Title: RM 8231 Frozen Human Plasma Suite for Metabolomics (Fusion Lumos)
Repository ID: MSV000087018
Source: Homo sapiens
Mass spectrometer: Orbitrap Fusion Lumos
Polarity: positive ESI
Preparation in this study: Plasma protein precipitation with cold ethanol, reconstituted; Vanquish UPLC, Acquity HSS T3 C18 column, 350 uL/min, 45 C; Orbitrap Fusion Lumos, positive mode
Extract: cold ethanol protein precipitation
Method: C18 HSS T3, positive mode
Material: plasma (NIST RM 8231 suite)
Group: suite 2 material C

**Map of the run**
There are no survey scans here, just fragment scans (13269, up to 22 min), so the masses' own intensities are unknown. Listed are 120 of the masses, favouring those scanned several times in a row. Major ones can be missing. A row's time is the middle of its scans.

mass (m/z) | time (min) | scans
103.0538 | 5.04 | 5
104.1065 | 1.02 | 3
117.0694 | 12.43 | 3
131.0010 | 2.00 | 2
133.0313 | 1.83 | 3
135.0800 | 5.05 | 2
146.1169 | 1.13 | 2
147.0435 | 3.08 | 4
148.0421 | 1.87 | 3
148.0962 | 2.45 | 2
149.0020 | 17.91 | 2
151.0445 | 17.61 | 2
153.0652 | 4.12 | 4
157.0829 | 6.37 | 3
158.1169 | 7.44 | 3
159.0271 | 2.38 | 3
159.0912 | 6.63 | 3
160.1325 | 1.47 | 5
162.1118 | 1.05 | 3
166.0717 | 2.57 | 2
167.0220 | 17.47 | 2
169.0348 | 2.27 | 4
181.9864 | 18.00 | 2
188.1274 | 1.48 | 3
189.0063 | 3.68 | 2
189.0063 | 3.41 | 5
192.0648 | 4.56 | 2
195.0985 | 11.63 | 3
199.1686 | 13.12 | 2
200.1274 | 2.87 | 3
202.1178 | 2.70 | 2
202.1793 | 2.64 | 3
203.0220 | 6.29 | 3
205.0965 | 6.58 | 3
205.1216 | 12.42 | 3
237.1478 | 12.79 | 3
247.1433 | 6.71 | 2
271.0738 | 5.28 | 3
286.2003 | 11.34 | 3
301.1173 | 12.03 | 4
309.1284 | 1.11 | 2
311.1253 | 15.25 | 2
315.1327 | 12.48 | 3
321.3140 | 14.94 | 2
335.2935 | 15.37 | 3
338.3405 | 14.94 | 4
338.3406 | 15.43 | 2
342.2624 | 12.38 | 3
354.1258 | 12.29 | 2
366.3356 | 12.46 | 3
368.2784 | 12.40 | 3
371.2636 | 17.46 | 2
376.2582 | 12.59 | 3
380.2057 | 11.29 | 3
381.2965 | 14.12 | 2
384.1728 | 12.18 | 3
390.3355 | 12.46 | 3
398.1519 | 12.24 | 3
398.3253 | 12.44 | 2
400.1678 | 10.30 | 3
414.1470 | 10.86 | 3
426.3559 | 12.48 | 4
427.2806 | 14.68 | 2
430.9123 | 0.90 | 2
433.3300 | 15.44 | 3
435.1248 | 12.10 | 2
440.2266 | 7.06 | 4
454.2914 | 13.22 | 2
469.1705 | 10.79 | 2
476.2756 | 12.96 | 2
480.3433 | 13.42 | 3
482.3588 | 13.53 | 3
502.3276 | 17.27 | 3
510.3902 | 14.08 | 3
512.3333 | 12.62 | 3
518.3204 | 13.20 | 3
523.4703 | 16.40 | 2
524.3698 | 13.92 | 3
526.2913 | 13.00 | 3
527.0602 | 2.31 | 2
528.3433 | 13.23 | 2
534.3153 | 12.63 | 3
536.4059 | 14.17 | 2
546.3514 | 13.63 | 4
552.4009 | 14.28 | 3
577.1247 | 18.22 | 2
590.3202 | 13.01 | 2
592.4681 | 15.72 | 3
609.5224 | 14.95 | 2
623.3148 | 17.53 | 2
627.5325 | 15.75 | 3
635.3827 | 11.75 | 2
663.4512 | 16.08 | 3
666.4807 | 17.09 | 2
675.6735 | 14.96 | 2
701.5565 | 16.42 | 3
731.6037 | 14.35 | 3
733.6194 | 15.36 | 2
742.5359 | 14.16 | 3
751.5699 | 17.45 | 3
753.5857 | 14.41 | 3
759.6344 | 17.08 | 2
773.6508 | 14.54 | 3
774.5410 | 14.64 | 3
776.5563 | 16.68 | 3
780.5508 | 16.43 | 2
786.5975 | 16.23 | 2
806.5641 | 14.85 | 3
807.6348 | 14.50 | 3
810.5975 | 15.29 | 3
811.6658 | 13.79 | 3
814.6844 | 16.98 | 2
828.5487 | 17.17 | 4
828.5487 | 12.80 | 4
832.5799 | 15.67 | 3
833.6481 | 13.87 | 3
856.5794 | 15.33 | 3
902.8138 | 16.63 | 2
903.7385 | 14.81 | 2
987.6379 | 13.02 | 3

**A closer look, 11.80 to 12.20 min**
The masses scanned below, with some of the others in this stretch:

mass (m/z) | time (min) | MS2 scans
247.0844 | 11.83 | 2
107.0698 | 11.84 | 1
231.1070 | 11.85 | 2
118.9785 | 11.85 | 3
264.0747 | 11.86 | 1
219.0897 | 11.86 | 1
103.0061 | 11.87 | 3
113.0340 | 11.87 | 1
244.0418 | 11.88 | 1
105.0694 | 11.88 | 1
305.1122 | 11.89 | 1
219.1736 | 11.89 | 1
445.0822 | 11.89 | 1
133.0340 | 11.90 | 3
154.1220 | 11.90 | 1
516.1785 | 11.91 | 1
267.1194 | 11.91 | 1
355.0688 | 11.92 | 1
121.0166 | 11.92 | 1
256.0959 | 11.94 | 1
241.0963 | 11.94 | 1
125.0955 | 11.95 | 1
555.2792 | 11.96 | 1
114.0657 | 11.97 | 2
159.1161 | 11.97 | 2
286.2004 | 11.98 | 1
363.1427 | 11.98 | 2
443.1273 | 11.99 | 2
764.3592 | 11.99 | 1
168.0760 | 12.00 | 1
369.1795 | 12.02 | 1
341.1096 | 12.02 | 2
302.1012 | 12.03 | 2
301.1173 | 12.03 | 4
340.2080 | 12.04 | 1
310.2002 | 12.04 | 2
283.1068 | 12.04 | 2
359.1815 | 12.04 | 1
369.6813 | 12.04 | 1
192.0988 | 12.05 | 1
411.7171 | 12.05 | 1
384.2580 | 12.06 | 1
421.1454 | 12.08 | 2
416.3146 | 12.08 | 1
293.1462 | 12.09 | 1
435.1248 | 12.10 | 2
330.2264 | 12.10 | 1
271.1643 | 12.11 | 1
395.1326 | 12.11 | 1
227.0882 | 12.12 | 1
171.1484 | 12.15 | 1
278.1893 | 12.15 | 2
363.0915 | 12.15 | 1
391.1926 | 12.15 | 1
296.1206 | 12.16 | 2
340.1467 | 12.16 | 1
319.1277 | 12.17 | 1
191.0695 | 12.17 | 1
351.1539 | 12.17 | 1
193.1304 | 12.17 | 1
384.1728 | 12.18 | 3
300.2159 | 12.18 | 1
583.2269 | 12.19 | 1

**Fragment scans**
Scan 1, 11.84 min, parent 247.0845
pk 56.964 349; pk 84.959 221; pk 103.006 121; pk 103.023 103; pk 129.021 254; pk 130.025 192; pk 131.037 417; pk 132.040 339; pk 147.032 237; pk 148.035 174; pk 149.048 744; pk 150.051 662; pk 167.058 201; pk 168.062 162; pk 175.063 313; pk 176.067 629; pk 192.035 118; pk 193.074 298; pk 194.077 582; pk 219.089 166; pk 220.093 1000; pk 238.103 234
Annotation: Reads as calcium adduct ion (CaC9H19O5+). This scan alone may not settle the call.

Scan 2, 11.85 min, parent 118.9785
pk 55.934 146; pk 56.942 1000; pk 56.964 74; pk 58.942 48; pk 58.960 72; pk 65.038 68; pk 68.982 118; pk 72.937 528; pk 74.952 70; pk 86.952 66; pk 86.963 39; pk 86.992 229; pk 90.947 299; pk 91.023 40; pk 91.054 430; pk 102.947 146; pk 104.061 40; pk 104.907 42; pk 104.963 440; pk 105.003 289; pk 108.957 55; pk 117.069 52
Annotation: Reads as iron adduct ion (FeC2H7O2+).

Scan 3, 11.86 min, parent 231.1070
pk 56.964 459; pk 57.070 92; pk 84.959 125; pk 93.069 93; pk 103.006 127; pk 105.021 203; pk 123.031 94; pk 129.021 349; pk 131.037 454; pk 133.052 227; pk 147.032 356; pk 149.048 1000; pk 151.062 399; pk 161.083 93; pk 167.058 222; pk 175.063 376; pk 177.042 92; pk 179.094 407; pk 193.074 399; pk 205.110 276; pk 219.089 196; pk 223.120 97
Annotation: No annotation.

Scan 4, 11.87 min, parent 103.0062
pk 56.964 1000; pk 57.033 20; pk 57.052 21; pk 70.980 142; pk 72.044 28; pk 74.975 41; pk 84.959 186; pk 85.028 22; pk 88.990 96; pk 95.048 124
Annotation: Reads as inorganic or metal-containing ion.

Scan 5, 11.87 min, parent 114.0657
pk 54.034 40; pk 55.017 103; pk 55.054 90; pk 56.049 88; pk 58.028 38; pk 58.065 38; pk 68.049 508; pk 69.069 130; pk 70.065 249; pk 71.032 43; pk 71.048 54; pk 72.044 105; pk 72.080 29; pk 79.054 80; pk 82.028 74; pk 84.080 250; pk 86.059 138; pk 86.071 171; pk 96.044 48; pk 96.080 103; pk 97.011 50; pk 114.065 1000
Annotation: C4H8N3O+; most likely C4H7N3O as [M+H]+. No structure assigned.

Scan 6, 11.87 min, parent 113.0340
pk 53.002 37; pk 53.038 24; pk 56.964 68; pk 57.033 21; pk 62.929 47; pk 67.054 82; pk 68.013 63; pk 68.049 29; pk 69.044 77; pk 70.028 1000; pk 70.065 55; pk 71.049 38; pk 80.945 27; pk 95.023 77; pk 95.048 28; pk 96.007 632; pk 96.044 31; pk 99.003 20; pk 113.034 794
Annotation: Tentatively Uracil, O=c1cc[nH]c(=O)[nH]1 (C4H4N2O2, [M+H]+). Class: Diazines.
Candidates for C4H4N2O2 [M+H]+, with the chance of each:
Uracil, O=c1cc[nH]c(=O)[nH]1 0.61
not listed 0.39
Peaks:
68.013 = C3H2NO+ loss of CH3NO
69.044 = C3H5N2+ loss of CO2
70.028 = C3H4NO+ loss of HNCO
95.023 = C4H3N2O+ loss of H2O
96.007 = C4H2NO2+ loss of NH3
113.034 = precursor

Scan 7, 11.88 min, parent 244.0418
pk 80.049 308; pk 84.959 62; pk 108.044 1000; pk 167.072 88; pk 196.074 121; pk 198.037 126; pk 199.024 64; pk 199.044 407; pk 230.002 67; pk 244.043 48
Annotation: C13H10NO2S+; most likely C13H9NO2S as [M+H]+. No structure assigned.
Peaks:
80.049 = C5H6N+
108.044 = C6H6NO+
196.074 = C13H10NO+ loss of OS
199.044 = C12H9NS+•
244.043 = precursor

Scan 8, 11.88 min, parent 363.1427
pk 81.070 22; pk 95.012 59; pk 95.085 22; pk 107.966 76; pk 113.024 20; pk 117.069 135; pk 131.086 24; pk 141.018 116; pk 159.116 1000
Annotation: Ion formula C19H23O7+; adduct and structure open.
Peaks:
95.012 = C5H3O2+
117.069 = C9H9+
141.018 = C6H5O4+
159.116 = C12H15+

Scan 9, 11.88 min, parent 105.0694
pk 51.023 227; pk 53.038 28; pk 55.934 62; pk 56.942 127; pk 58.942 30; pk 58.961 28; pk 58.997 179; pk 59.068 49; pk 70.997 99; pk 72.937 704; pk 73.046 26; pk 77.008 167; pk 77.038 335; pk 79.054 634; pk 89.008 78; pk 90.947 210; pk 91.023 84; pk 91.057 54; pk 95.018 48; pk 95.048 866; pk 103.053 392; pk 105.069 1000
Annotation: Ion formula probably C8H9+.

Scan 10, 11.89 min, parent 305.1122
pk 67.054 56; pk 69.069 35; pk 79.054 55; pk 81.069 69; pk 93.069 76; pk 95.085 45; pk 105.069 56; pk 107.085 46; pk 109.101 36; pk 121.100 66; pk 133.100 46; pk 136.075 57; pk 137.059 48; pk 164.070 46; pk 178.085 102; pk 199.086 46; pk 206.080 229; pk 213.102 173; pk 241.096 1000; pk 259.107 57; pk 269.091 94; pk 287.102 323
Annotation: C15H17N2O5+; most likely C15H16N2O5 as [M+H]+. No structure assigned.
Peaks:
67.054 = C5H7+
79.054 = C6H7+
81.069 = C6H9+
93.069 = C7H9+
95.085 = C7H11+
105.069 = C8H9+
107.085 = C8H11+
121.100 = C9H13+
133.100 = C10H13+
136.075 = C8H10NO+
137.059 = C8H9O2+
164.070 = C9H10NO2+
178.085 = C10H12NO2+
199.086 = C12H11N2O+
206.080 = C11H12NO3+ loss of C4H5NO2
213.102 = C13H13N2O+ loss of C2H4O4
241.096 = C14H13N2O2+ loss of CH2O2 + H2O
269.091 = C15H13N2O3+ loss of 2 H2O

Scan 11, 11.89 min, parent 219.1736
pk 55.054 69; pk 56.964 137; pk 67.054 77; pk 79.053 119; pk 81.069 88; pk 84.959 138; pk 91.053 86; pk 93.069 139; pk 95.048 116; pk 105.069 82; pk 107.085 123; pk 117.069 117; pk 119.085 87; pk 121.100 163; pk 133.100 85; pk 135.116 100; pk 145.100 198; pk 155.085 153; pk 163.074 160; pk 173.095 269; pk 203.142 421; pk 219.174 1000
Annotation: Tentatively 3,5-Di-tert-butyl-4-hydroxybenzyl alcohol, CC(C)(C)c1cc(CO)cc(C(C)(C)C)c1O (C15H24O2, [M+H-H2O]+).
Candidates for C15H24O2 [M+H-H2O]+, with the chance of each:
3,5-Di-tert-butyl-4-hydroxybenzyl alcohol, CC(C)(C)c1cc(CO)cc(C(C)(C)C)c1O 0.69
2,6-di-tert-butyl-4-methoxyphenol, COc1cc(C(C)(C)C)c(O)c(C(C)(C)C)c1 0.06
2,5-Di-tert-butyl-4-methoxyphenol, COc1cc(C(C)(C)C)c(O)cc1C(C)(C)C 0.04
not listed 0.21
Peaks:
55.054 = C4H7+
67.054 = C5H7+
79.053 = C6H7+
81.069 = C6H9+
91.053 = C7H7+
93.069 = C7H9+
95.048 = C6H7O+
105.069 = C8H9+
107.085 = C8H11+
117.069 = C9H9+
119.085 = C9H11+
121.100 = C9H13+ loss of C6H10O
133.100 = C10H13+ loss of C5H10O
135.116 = C10H15+ loss of C5H8O
145.100 = C11H13+ loss of C4H10O
203.142 = C14H19O+ loss of CH4
219.174 = precursor

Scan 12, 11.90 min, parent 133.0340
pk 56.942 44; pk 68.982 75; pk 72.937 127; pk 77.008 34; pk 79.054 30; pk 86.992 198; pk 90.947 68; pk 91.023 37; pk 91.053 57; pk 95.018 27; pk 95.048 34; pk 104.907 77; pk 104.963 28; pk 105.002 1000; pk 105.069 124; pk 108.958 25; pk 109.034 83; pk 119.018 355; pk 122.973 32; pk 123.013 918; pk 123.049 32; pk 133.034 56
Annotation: Reads as magnesium adduct ion (MgC3H9O4+).

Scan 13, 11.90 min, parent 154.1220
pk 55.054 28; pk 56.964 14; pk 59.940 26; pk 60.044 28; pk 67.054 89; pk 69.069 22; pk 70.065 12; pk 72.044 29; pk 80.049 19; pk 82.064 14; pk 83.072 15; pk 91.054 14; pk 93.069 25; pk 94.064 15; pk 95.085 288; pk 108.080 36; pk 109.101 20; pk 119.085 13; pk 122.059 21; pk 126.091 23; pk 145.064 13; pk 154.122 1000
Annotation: C9H16NO+; most likely C9H15NO as [M+H]+. No structure assigned.
Candidates, with the chance of each:
gabapentin, NCC1(CC(=O)O)CCCCC1 as [M+H-H2O]+ 0.09
Gabapentin-lactam, O=C1CC2(CCCCC2)CN1 as [M+H]+ 0.06
not listed 0.85
Peaks:
55.054 = C4H7+ loss of C5H9NO
60.044 = C2H6NO+ loss of C7H10
67.054 = C5H7+ loss of C4H9NO
69.069 = C5H9+ loss of C4H7NO
70.065 = C4H8N+ loss of C5H8O
72.044 = C3H6NO+ loss of C6H10
80.049 = C5H6N+ loss of C4H10O
82.064 = C5H8N+ loss of C4H8O
91.054 = C7H7+
93.069 = C7H9+ loss of C2H7NO
94.064 = C6H8N+ loss of C3H8O
95.085 = C7H11+ loss of C2H5NO
108.080 = C7H10N+ loss of C2H6O
109.101 = C8H13+ loss of CH3NO
119.085 = C9H11+ loss of H2O + NH3
126.091 = C7H12NO+ loss of C2H4
154.122 = precursor

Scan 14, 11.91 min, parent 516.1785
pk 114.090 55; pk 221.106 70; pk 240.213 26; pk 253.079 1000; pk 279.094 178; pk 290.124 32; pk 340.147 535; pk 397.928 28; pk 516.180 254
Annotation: C25H30N3O7S+; most likely C25H29N3O7S as [M+H]+. No structure assigned. Class: Benzothiazepines.
Candidates for C25H29N3O7S [M+H]+, with the chance of each:
O=C(O)C1OC(OCCN2CCN(C3=Nc4ccccc4Sc4ccccc43)CC2)C(O)C(O)C1O (in silico) 0.23
not listed 0.77
Peaks:
114.090 = C6H12NO+
221.106 = C15H13N2+
253.079 = C15H13N2S+
516.180 = precursor

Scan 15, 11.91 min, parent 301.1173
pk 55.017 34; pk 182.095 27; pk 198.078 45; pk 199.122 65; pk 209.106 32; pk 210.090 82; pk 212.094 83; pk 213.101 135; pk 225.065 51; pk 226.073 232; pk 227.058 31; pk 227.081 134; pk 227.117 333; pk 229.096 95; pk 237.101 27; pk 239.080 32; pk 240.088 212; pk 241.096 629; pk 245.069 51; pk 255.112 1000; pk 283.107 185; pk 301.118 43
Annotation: C16H17N2O4+; most likely C16H16N2O4 as [M+H]+. No structure assigned.
Peaks:
199.122 = C13H15N2+
210.090 = C14H12NO+ loss of C2H5NO3
213.101 = C13H13N2O+ loss of C3H4O3
225.065 = C13H9N2O2+ loss of C3H8O2
226.073 = C13H10N2O2+•
227.081 = C13H11N2O2+ loss of C3H6O2
227.117 = C14H15N2O+ loss of C2H2O3
229.096 = C13H13N2O2+ loss of C3H4O2
240.088 = C14H12N2O2+•
241.096 = C14H13N2O2+ loss of C2H4O2
255.112 = C15H15N2O2+ loss of CH2O2
301.118 = precursor

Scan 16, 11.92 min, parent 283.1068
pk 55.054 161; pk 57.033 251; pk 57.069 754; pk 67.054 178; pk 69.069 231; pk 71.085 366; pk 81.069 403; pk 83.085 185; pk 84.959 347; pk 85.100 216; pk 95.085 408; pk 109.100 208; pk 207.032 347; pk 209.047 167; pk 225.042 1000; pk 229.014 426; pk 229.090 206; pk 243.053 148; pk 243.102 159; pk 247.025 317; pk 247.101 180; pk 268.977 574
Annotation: Ion formula C16H15N2O3+; adduct and structure open. This scan alone may not settle the call.

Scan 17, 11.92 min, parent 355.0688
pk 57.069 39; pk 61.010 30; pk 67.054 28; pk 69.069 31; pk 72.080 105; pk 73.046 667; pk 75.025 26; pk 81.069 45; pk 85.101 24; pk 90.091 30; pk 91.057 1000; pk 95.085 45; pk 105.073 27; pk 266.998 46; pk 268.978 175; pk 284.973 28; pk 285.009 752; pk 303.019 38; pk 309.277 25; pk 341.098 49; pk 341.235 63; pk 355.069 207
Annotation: Reads as siloxane background ion.

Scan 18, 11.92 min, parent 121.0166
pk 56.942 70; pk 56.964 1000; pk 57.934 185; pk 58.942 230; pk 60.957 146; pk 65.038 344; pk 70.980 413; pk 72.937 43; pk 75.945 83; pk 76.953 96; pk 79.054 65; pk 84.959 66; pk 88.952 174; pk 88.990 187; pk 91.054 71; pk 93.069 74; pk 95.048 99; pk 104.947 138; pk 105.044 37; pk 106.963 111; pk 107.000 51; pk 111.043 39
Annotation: Reads as inorganic or metal-containing ion.

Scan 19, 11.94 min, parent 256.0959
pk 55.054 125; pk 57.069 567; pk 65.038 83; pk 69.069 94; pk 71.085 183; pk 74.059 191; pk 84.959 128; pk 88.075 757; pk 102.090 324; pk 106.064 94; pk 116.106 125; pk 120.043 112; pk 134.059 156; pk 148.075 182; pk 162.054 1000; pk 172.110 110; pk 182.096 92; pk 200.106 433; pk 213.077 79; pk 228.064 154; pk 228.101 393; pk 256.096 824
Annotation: Ion formula C15H14NO3+; adduct and structure open.
Peaks:
55.054 = C4H7+
65.038 = C5H5+
69.069 = C5H9+
74.059 = C3H8NO+
106.064 = C7H8N+
120.043 = C7H6NO+
134.059 = C8H8NO+
148.075 = C9H10NO+
162.054 = C9H8NO2+ loss of C6H6O
172.110 = C12H14N+ loss of C3O3
182.096 = C13H12N+ loss of C2H2O3
200.106 = C13H14NO+ loss of C2O2
228.064 = C13H10NO3+ loss of C2H4
228.101 = C14H14NO2+ loss of CO
256.096 = precursor

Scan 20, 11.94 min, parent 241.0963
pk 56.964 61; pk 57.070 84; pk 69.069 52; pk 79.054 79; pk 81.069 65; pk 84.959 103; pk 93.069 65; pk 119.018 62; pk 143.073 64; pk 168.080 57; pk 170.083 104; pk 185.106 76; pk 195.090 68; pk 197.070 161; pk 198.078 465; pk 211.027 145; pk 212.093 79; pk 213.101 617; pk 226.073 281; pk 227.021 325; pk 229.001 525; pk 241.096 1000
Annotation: C14H13N2O2+; most likely C14H12N2O2 as [M+H]+. No structure assigned.
Candidates for C14H12N2O2 [M+H]+, with the chance of each:
2-propan-2-yl-3H-benzo[e]benzimidazole-4,5-dione, CC(C)c1nc2c([nH]1)C(=O)C(=O)c1ccccc1-2 0.08
1,3-dimethyl-2-oxoperimidine-6-carbaldehyde, CN1C(=O)N(C)c2ccc(C=O)c3cccc1c23 0.04
not listed 0.88
Peaks:
79.054 = C6H7+
81.069 = C6H9+
93.069 = C7H9+
168.080 = C12H10N+ loss of C2H3NO2
170.083 = C11H10N2+•
185.106 = C12H13N2+ loss of C2O2
195.090 = C13H11N2+ loss of CH2O2
197.070 = C12H9N2O+ loss of C2H4O
198.078 = C12H10N2O+•
212.093 = C13H12N2O+•
213.101 = C13H13N2O+ loss of CO
226.073 = C13H10N2O2+•
241.096 = precursor

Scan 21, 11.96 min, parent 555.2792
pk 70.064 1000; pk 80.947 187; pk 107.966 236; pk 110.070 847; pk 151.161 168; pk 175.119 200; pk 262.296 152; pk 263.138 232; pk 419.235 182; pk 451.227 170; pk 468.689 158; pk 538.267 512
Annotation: Fragments with one fitting formula: 110.070 C5H8N3+, 70.064 C4H8N+. Often a marker: 110.070 (histidine immonium), 70.064 (proline immonium); isomers are possible.

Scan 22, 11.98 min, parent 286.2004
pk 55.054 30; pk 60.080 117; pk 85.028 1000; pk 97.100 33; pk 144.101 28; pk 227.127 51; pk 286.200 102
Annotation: Ion formula C15H28NO4+; adduct and structure open. Class: Fatty Acyls.
Peaks:
60.080 = C3H10N+
85.028 = C4H5O2+
227.127 = C12H19O4+ loss of C3H9N
286.200 = precursor

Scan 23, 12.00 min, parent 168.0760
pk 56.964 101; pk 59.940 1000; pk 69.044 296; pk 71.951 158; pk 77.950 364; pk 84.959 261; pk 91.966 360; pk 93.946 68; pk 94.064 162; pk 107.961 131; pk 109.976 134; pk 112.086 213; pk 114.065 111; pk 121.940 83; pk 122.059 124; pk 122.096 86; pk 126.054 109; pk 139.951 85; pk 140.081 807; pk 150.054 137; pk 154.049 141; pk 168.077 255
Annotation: Ion formula probably C7H10N3O2+. This scan alone may not settle the call. Some main peaks are unassigned, so the spectrum may be mixed.

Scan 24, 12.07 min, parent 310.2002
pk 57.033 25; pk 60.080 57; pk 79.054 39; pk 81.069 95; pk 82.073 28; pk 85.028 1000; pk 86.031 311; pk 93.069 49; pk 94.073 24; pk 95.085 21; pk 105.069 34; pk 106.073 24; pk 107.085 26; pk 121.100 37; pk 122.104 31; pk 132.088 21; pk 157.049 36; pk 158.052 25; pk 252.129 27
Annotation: Ion formula C17H28NO4+; adduct and structure open. Class: Fatty Acyls.
Peaks:
60.080 = C3H10N+
81.069 = C6H9+
85.028 = C4H5O2+
93.069 = C7H9+

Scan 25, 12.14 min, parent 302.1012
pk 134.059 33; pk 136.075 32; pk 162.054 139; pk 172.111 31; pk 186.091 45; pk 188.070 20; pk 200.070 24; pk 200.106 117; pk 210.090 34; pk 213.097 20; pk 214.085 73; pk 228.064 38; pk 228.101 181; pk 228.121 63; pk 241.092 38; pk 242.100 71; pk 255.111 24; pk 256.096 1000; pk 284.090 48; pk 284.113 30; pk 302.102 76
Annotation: C16H16NO5+; most likely C16H15NO5 as [M+H]+. No structure assigned.
Peaks:
162.054 = C9H8NO2+
186.091 = C12H12NO+
200.106 = C13H14NO+
214.085 = C13H12NO2+ loss of C3H4O3
228.101 = C14H14NO2+ loss of C2H2O3
256.096 = C15H14NO3+ loss of CH2O2
284.090 = C16H14NO4+ loss of H2O
302.102 = precursor

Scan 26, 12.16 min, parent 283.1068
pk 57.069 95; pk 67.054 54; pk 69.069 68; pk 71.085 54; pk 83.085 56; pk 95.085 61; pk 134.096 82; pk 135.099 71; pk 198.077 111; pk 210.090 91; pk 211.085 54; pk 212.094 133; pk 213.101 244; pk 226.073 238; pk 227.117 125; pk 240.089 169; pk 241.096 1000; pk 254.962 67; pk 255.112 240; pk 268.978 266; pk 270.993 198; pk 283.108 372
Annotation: Ion formula C16H15N2O3+; adduct and structure open.
Peaks:
57.069 = C4H9+
67.054 = C5H7+
69.069 = C5H9+
198.077 = C12H10N2O+•
210.090 = C14H12NO+ loss of C2H3NO2
211.085 = C13H11N2O+ loss of C3H4O2
212.094 = C13H12N2O+•
213.101 = C13H13N2O+ loss of C3H2O2
226.073 = C13H10N2O2+•
227.117 = C14H15N2O+ loss of C2O2
240.089 = C14H12N2O2+•
241.096 = C14H13N2O2+ loss of C2H2O
255.112 = C15H15N2O2+ loss of CO
283.108 = precursor

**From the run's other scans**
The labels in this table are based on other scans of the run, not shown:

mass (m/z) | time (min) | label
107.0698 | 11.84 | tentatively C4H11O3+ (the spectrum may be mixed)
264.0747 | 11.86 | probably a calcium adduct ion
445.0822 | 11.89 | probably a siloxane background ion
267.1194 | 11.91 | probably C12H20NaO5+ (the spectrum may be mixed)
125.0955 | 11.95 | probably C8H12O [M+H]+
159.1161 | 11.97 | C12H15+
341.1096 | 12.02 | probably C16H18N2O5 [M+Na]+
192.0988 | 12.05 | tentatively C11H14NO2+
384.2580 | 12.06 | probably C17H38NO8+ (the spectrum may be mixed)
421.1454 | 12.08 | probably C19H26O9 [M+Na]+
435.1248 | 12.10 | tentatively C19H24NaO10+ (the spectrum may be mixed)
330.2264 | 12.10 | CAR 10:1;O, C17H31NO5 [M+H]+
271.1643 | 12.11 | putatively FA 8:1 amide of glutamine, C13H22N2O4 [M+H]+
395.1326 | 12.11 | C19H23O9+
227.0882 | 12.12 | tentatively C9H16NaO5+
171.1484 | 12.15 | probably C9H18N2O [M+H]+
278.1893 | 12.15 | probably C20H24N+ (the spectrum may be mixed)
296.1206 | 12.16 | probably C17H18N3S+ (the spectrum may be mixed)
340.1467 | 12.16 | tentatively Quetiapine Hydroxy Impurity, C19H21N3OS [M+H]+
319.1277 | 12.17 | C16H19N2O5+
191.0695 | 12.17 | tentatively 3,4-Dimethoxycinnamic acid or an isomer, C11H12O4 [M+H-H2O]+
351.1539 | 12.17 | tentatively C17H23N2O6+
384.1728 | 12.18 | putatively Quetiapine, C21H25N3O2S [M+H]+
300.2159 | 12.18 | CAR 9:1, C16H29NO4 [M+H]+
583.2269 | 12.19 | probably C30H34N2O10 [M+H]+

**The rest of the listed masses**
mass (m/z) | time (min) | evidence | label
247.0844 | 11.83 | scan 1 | probably a calcium adduct ion
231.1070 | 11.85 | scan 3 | no label
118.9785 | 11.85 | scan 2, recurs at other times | probably an iron adduct ion (perhaps background, or a peak's tail)
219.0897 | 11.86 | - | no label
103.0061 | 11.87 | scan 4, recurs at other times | probably an inorganic or metal-containing ion (perhaps background, or a peak's tail)
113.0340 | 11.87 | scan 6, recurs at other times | tentatively Uracil, C4H4N2O2 [M+H]+ (perhaps background, or a peak's tail)
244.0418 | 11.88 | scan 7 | probably C13H9NO2S [M+H]+
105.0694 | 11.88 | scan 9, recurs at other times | tentatively C8H9+ (perhaps background, or a peak's tail)
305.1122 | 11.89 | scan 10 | probably C15H16N2O5 [M+H]+
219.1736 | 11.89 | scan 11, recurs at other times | tentatively 3,5-Di-tert-butyl-4-hydroxybenzyl alcohol, C15H24O2 [M+H-H2O]+, usually a lab contaminant (perhaps background, or a peak's tail)
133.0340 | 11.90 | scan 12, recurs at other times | probably a magnesium adduct ion (perhaps background, or a peak's tail)
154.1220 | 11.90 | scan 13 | probably C9H15NO [M+H]+
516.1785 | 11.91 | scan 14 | probably C25H29N3O7S [M+H]+
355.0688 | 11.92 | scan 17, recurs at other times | probably a siloxane background ion (perhaps background, or a peak's tail)
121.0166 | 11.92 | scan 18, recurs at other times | probably an inorganic or metal-containing ion (perhaps background, or a peak's tail)
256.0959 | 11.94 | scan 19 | C15H14NO3+
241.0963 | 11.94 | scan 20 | probably C14H12N2O2 [M+H]+
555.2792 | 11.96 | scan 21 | no label
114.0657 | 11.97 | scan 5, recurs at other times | probably C4H7N3O [M+H]+ (perhaps background, or a peak's tail)
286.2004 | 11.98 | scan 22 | C15H28NO4+
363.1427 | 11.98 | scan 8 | C19H23O7+
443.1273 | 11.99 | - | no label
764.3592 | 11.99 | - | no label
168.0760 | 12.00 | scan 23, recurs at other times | tentatively C7H10N3O2+ (the spectrum may be mixed) (perhaps background, or a peak's tail)
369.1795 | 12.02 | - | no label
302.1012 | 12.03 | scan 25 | probably C16H15NO5 [M+H]+
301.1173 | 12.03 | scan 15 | probably C16H16N2O4 [M+H]+
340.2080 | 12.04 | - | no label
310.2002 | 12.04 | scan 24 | C17H28NO4+
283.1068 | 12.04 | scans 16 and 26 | probably C16H15N2O3+
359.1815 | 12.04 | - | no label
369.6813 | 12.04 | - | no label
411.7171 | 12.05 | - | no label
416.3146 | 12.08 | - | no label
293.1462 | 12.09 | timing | probably [M+Na]+ of the molecule that gives 271.1643 (putatively FA 8:1 amide of glutamine)
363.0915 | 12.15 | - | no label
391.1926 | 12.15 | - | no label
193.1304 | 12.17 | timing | probably [M+Na]+ of the molecule that gives 171.1484 (C9H18N2O)

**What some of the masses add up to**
- At 12.11 min, 2 masses probably come from one molecule, putatively FA 8:1 amide of glutamine (C13H22N2O4): 271.1643 [M+H]+ and 293.1462 [M+Na]+.
- At 12.15 min, 2 masses probably come from one molecule, C9H18N2O: 171.1484 [M+H]+ and 193.1304 [M+Na]+.